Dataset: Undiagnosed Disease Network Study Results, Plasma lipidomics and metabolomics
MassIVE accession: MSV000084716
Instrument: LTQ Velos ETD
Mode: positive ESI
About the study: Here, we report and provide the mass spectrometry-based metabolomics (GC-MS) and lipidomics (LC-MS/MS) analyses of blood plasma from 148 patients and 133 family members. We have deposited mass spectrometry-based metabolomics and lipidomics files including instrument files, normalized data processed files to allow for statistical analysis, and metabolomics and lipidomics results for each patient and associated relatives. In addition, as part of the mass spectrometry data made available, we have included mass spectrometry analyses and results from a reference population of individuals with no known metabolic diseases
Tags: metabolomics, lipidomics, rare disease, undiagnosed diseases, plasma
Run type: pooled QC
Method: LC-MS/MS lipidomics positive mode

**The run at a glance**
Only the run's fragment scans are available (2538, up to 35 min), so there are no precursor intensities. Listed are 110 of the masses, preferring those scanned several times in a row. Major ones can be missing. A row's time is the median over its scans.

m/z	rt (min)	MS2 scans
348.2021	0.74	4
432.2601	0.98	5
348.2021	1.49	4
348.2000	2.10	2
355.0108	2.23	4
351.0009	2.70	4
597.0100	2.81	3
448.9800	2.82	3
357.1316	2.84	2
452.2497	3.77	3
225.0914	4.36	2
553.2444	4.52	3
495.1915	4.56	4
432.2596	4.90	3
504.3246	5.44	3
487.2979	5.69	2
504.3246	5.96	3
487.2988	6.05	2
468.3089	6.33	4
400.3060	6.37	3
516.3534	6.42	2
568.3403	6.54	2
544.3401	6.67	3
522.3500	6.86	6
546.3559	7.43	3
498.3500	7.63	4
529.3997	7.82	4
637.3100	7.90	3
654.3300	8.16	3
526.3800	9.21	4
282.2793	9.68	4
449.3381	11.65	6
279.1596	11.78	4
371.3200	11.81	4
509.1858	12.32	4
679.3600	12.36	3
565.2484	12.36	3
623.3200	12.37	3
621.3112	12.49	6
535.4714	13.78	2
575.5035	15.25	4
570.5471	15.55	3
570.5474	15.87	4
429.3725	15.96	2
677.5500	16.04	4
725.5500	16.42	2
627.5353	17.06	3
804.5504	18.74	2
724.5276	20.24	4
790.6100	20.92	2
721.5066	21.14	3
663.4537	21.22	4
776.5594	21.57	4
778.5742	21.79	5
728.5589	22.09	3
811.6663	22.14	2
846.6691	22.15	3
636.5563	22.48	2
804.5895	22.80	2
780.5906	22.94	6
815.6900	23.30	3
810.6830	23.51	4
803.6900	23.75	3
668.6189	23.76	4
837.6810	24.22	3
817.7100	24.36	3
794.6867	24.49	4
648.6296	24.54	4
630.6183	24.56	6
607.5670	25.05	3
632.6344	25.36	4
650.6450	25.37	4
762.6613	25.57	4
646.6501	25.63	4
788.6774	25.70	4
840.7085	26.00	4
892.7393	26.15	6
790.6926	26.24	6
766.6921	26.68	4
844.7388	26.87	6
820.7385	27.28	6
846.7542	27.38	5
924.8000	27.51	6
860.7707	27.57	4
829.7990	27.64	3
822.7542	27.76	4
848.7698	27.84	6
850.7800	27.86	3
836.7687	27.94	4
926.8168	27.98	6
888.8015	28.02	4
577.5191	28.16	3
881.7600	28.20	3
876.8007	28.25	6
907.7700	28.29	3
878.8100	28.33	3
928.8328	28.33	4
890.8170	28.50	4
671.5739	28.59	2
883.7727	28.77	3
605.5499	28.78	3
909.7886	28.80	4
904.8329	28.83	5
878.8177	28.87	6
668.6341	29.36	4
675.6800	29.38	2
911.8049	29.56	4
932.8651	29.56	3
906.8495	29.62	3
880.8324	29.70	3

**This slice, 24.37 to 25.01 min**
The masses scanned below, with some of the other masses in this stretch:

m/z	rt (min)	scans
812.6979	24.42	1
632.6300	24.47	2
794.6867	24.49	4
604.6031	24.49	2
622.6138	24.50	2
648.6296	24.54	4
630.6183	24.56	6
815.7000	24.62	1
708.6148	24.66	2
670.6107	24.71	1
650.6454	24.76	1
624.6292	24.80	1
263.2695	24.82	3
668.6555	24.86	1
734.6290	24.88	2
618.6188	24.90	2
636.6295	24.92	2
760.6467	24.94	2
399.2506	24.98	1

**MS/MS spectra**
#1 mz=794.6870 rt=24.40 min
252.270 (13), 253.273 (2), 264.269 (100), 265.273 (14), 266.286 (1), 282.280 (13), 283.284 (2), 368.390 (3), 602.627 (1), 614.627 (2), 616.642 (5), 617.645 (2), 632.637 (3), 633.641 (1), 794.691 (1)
C48H92NO7+; most likely C48H93NO8 as [M+H-H2O]+. No structure assigned. Likely class: Sphingolipids.
Fragment ions: 794.691: precursor; 616.642: C42H82NO+; 282.280: C18H36NO+; 264.269: C18H34N+; 252.270: C17H34N+

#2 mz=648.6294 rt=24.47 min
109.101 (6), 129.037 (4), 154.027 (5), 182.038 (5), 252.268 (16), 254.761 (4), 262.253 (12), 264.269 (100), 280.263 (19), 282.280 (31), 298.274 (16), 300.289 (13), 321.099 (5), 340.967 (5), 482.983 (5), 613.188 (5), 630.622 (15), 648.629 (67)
[M+H]+ of Cer 18:1;O2/24:1, C42H81NO3 (rule-based lipid annotation).
Fragment ions: 648.629: precursor; 630.622: C42H80NO2+; 300.289: C18H38NO2+; 298.274: C18H36NO2+; 282.280: C18H36NO+; 280.263: C18H34NO+; 264.269: C18H34N+; 262.253: C18H32N+; 109.101: C8H13+

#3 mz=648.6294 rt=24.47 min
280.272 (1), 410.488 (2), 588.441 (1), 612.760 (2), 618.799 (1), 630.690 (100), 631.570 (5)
The ion is C42H82NO3+. A better scan would help confirm this. Much of the strong signal is not assigned to this ion.

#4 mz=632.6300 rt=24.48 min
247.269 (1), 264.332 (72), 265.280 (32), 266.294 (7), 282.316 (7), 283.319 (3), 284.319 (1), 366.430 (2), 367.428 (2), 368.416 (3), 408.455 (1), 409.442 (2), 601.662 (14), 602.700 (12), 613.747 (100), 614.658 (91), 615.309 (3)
Likely inorganic or metal-containing ion. A better scan would help confirm this.

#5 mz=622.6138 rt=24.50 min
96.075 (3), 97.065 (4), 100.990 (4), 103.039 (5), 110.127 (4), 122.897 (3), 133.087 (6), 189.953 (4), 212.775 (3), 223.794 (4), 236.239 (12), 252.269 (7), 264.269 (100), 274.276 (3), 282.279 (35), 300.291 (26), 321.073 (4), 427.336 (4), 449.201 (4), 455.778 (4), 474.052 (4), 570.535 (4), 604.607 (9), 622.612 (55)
Cer 18:1;O2/22:0, C40H79NO3, [M+H]+; ceramide by its class-specific fragments. Double-bond positions are not determined.
Fragment ions: 622.612: precursor; 300.291: C18H38NO2+; 282.279: C18H36NO+; 264.269: C18H34N+; 252.269: C17H34N+; 103.039: C4H7O3+; 97.065: C6H9O+

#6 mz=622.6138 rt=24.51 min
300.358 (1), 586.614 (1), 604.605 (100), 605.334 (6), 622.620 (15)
C40H80NO3+; most likely C40H79NO3 as [M+H]+. No structure assigned.
Fragment ions: 622.620: precursor; 604.605: C40H78NO2+

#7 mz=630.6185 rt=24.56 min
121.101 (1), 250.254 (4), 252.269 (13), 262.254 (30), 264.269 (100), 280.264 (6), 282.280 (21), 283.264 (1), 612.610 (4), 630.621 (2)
Appears at about the same time as scan 2, and together they fit one molecule, C42H81NO3, as [M+H]+ there and [M+H-H2O]+ here. The ion is then C42H80NO2+.
Fragment ions: 630.621: precursor; 282.280: C18H36NO+; 280.264: C18H34NO+; 264.269: C18H34N+; 262.254: C18H32N+; 252.269: C17H34N+

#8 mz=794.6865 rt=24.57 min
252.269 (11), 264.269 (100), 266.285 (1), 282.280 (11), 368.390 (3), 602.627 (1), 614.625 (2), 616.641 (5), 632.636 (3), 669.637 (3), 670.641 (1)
C48H92NO7+; most likely C48H93NO8 as [M+H-H2O]+. No structure assigned.
Fragment ions: 616.641: C42H82NO+; 282.280: C18H36NO+; 264.269: C18H34N+; 252.269: C17H34N+

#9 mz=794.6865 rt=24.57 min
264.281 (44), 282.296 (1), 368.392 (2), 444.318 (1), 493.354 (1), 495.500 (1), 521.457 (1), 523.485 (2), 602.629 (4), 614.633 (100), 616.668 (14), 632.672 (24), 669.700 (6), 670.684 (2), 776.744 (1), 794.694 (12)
The ion is C48H92NO7+. A better scan would help confirm this.

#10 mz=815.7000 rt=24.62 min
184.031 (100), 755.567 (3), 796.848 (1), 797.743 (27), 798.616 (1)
The ion is C47H96N2O6P+.

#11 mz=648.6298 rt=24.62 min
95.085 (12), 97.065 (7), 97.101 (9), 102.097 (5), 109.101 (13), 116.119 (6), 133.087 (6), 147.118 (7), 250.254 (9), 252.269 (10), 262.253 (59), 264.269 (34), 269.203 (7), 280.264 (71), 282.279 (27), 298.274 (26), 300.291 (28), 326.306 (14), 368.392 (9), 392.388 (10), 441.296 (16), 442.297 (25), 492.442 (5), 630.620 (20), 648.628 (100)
[M+H]+ of Cer 42:2;O2, C42H81NO3 (rule-based lipid annotation). Sum composition; the individual chains are not resolved.
Fragment ions: 648.628: precursor; 630.620: C42H80NO2+; 492.442: C31H58NO3+; 392.388: C26H50NO+; 326.306: C20H40NO2+; 300.291: C18H38NO2+; 298.274: C18H36NO2+; 282.279: C18H36NO+; 280.264: C18H34NO+; 264.269: C18H34N+; 262.253: C18H32N+; 252.269: C17H34N+; 250.254: C17H32N+; 147.118: C11H15+; 109.101: C8H13+; 97.101: C7H13+; 97.065: C6H9O+; 95.085: C7H11+

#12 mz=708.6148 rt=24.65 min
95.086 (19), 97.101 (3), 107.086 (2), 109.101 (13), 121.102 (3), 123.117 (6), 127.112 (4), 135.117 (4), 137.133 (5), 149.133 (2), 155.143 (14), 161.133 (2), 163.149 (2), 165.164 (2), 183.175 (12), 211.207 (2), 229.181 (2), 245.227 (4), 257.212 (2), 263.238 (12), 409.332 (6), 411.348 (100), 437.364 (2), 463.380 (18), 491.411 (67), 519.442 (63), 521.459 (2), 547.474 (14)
Lipid: TG 40:2 (C43H78O6, [M+NH4]+). Sum composition; the individual chains are not resolved.
Fragment ions: 547.474: C35H63O4+; 519.442: C33H59O4+; 491.411: C31H55O4+; 463.380: C29H51O4+; 411.348: C25H47O4+; 409.332: C25H45O4+; 263.238: C18H31O+; 183.175: C12H23O+; 155.143: C10H19O+; 137.133: C10H17+; 127.112: C8H15O+; 123.117: C9H15+; 109.101: C8H13+; 95.086: C7H11+

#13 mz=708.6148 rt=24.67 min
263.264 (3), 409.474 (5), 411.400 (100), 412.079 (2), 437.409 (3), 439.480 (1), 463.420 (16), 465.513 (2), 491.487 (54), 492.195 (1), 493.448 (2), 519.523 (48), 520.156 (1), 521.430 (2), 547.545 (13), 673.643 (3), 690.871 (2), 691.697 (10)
The ion is C43H82NO6+. A better scan would help confirm this.

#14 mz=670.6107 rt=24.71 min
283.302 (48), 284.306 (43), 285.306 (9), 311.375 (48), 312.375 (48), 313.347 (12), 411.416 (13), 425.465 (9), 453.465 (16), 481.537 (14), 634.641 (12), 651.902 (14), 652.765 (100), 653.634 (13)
The ion is C42H81NNaO3+. This ion alone may not settle the call.

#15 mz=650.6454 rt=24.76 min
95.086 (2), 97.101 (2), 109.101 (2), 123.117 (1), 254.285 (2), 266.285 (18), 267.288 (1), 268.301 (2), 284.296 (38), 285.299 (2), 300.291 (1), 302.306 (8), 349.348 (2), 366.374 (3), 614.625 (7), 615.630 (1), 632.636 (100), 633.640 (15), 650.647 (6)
A weak lead: Cer 42:1;O2, C42H83NO3, [M+H]+.
Fragment ions: 650.647: precursor; 632.636: C42H82NO2+; 614.625: C42H80NO+; 302.306: C18H40NO2+; 284.296: C18H38NO+; 266.285: C18H36N+

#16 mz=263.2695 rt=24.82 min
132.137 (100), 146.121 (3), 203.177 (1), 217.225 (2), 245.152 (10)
Tentative composition C14H35N2O2+. A better scan would help confirm this.

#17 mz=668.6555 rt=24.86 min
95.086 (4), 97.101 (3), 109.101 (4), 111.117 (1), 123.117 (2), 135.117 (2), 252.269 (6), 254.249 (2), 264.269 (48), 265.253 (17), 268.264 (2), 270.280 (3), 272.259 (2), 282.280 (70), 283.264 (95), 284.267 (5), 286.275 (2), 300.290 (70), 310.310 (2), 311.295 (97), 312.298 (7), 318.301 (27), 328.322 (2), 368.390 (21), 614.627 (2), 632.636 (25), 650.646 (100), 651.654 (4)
Probably Cer 42:0;O3, C42H85NO4, as [M+H]+.
Fragment ions: 650.646: C42H84NO3+; 632.636: C42H82NO2+; 368.390: C24H50NO+; 318.301: C18H40NO3+; 311.295: C20H39O2+; 300.290: C18H38NO2+; 283.264: C18H35O2+; 282.280: C18H36NO+; 265.253: C18H33O+; 264.269: C18H34N+; 252.269: C17H34N+

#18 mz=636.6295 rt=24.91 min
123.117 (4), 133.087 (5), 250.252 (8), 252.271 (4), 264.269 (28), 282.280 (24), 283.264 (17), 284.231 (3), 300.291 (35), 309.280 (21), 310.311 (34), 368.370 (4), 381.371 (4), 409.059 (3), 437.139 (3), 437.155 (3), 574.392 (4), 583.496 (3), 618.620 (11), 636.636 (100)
Lipid: Cer 18:1;O2/23:0 (C41H81NO3, [M+H]+).
Fragment ions: 636.636: precursor; 618.620: C41H80NO2+; 310.311: C20H40NO+; 309.280: C20H37O2+; 300.291: C18H38NO2+; 283.264: C18H35O2+; 282.280: C18H36NO+; 264.269: C18H34N+; 123.117: C9H15+

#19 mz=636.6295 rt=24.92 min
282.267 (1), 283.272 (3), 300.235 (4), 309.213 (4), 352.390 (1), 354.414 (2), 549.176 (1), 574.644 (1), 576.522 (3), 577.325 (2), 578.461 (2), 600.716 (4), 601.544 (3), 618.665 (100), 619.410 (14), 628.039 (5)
The ion is C41H82NO3+. A better scan would help confirm this. Much of the strong signal is not assigned to this ion.

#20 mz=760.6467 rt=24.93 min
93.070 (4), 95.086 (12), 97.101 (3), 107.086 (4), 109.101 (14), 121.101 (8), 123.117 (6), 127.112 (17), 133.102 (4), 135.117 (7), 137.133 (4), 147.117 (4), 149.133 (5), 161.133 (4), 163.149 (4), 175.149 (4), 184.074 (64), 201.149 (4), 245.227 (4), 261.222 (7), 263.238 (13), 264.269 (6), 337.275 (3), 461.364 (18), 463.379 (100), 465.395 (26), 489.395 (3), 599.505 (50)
[M+NH4]+ of TG 44:4, C47H82O6 (rule-based lipid annotation). Sum composition; the individual chains are not resolved.
Fragment ions: 599.505: C39H67O4+; 465.395: C29H53O4+; 463.379: C29H51O4+; 461.364: C29H49O4+; 264.269: C18H34N+; 263.238: C18H31O+; 261.222: C18H29O+; 149.133: C11H17+; 137.133: C10H17+; 135.117: C10H15+; 127.112: C8H15O+; 123.117: C9H15+; 121.101: C9H13+; 109.101: C8H13+; 107.086: C8H11+; 95.086: C7H11+

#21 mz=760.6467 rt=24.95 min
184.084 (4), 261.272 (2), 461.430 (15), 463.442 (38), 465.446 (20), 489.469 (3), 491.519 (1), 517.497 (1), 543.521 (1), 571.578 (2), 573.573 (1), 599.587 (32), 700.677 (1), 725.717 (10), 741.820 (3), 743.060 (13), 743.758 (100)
The ion is C47H86NO6+. A better scan would help confirm this. Much of the strong signal is not assigned to this ion.

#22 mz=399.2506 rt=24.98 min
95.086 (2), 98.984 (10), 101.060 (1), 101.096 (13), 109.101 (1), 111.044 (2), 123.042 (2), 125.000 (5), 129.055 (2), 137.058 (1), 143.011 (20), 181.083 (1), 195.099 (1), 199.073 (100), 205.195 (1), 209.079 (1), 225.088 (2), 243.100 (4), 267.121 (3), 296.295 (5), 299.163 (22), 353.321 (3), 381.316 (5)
Formula C18H39O7P, ion [M+H]+. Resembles Tri(butoxyethyl)phosphate (CCCCOCCOP(=O)(OCCOCCCC)OCCOCCCC) but not peak for peak; possibly an isomer. (Organic phosphoric acids and derivatives).
Fragment ions: 299.163: C12H28O6P+; 243.100: C8H20O6P+; 225.088: C8H18O5P+; 199.073: C6H16O5P+; 143.011: C2H8O5P+; 125.000: C2H6O4P+; 101.096: C6H13O+; 98.984: H4O4P+

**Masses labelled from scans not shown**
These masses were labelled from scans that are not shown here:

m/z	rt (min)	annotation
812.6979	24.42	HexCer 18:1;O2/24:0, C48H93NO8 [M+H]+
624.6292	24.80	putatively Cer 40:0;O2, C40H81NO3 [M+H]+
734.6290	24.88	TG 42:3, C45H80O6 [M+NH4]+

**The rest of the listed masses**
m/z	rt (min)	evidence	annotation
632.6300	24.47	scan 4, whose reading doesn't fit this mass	no label
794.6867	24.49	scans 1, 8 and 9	probably C48H93NO8 [M+H-H2O]+
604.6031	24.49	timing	probably [M+H-H2O]+ of the molecule that gives 622.6138 (Cer 18:1;O2/22:0)
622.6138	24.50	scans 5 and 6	Cer 18:1;O2/22:0, C40H79NO3 [M+H]+
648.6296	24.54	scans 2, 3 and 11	Cer 18:1;O2/24:1, C42H81NO3 [M+H]+
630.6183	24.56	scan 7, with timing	probably [M+H-H2O]+ of the molecule that gives 648.6296 (Cer 18:1;O2/24:1)
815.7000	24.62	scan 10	C47H96N2O6P+
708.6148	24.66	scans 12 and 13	TG 40:2, C43H78O6 [M+NH4]+
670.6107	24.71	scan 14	probably C42H81NNaO3+
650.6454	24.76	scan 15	tentatively Cer 42:1;O2, C42H83NO3 [M+H]+
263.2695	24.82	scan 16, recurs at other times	tentatively C14H35N2O2+ (perhaps background, or a peak's tail)
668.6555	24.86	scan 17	likely Cer 42:0;O3, C42H85NO4 [M+H]+
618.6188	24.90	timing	probably [M+H-H2O]+ of the molecule that gives 636.6295 (Cer 18:1;O2/23:0)
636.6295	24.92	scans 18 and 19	Cer 18:1;O2/23:0, C41H81NO3 [M+H]+
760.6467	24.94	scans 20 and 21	TG 44:4, C47H82O6 [M+NH4]+
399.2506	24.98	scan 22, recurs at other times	tentatively Tri(butoxyethyl)phosphate or an isomer, C18H39O7P [M+H]+, usually a lab contaminant (perhaps background, or a peak's tail)

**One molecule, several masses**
- At 24.50 min, 2 masses probably come from one molecule, Cer 18:1;O2/22:0 (C40H79NO3): 622.6138 [M+H]+ and 604.6031 [M+H-H2O]+.
- At 24.54 min, 2 masses probably come from one molecule, Cer 18:1;O2/24:1 (C42H81NO3): 648.6296 [M+H]+ and 630.6183 [M+H-H2O]+.
- At 24.92 min, 2 masses probably come from one molecule, Cer 18:1;O2/23:0 (C41H81NO3): 636.6295 [M+H]+ and 618.6188 [M+H-H2O]+.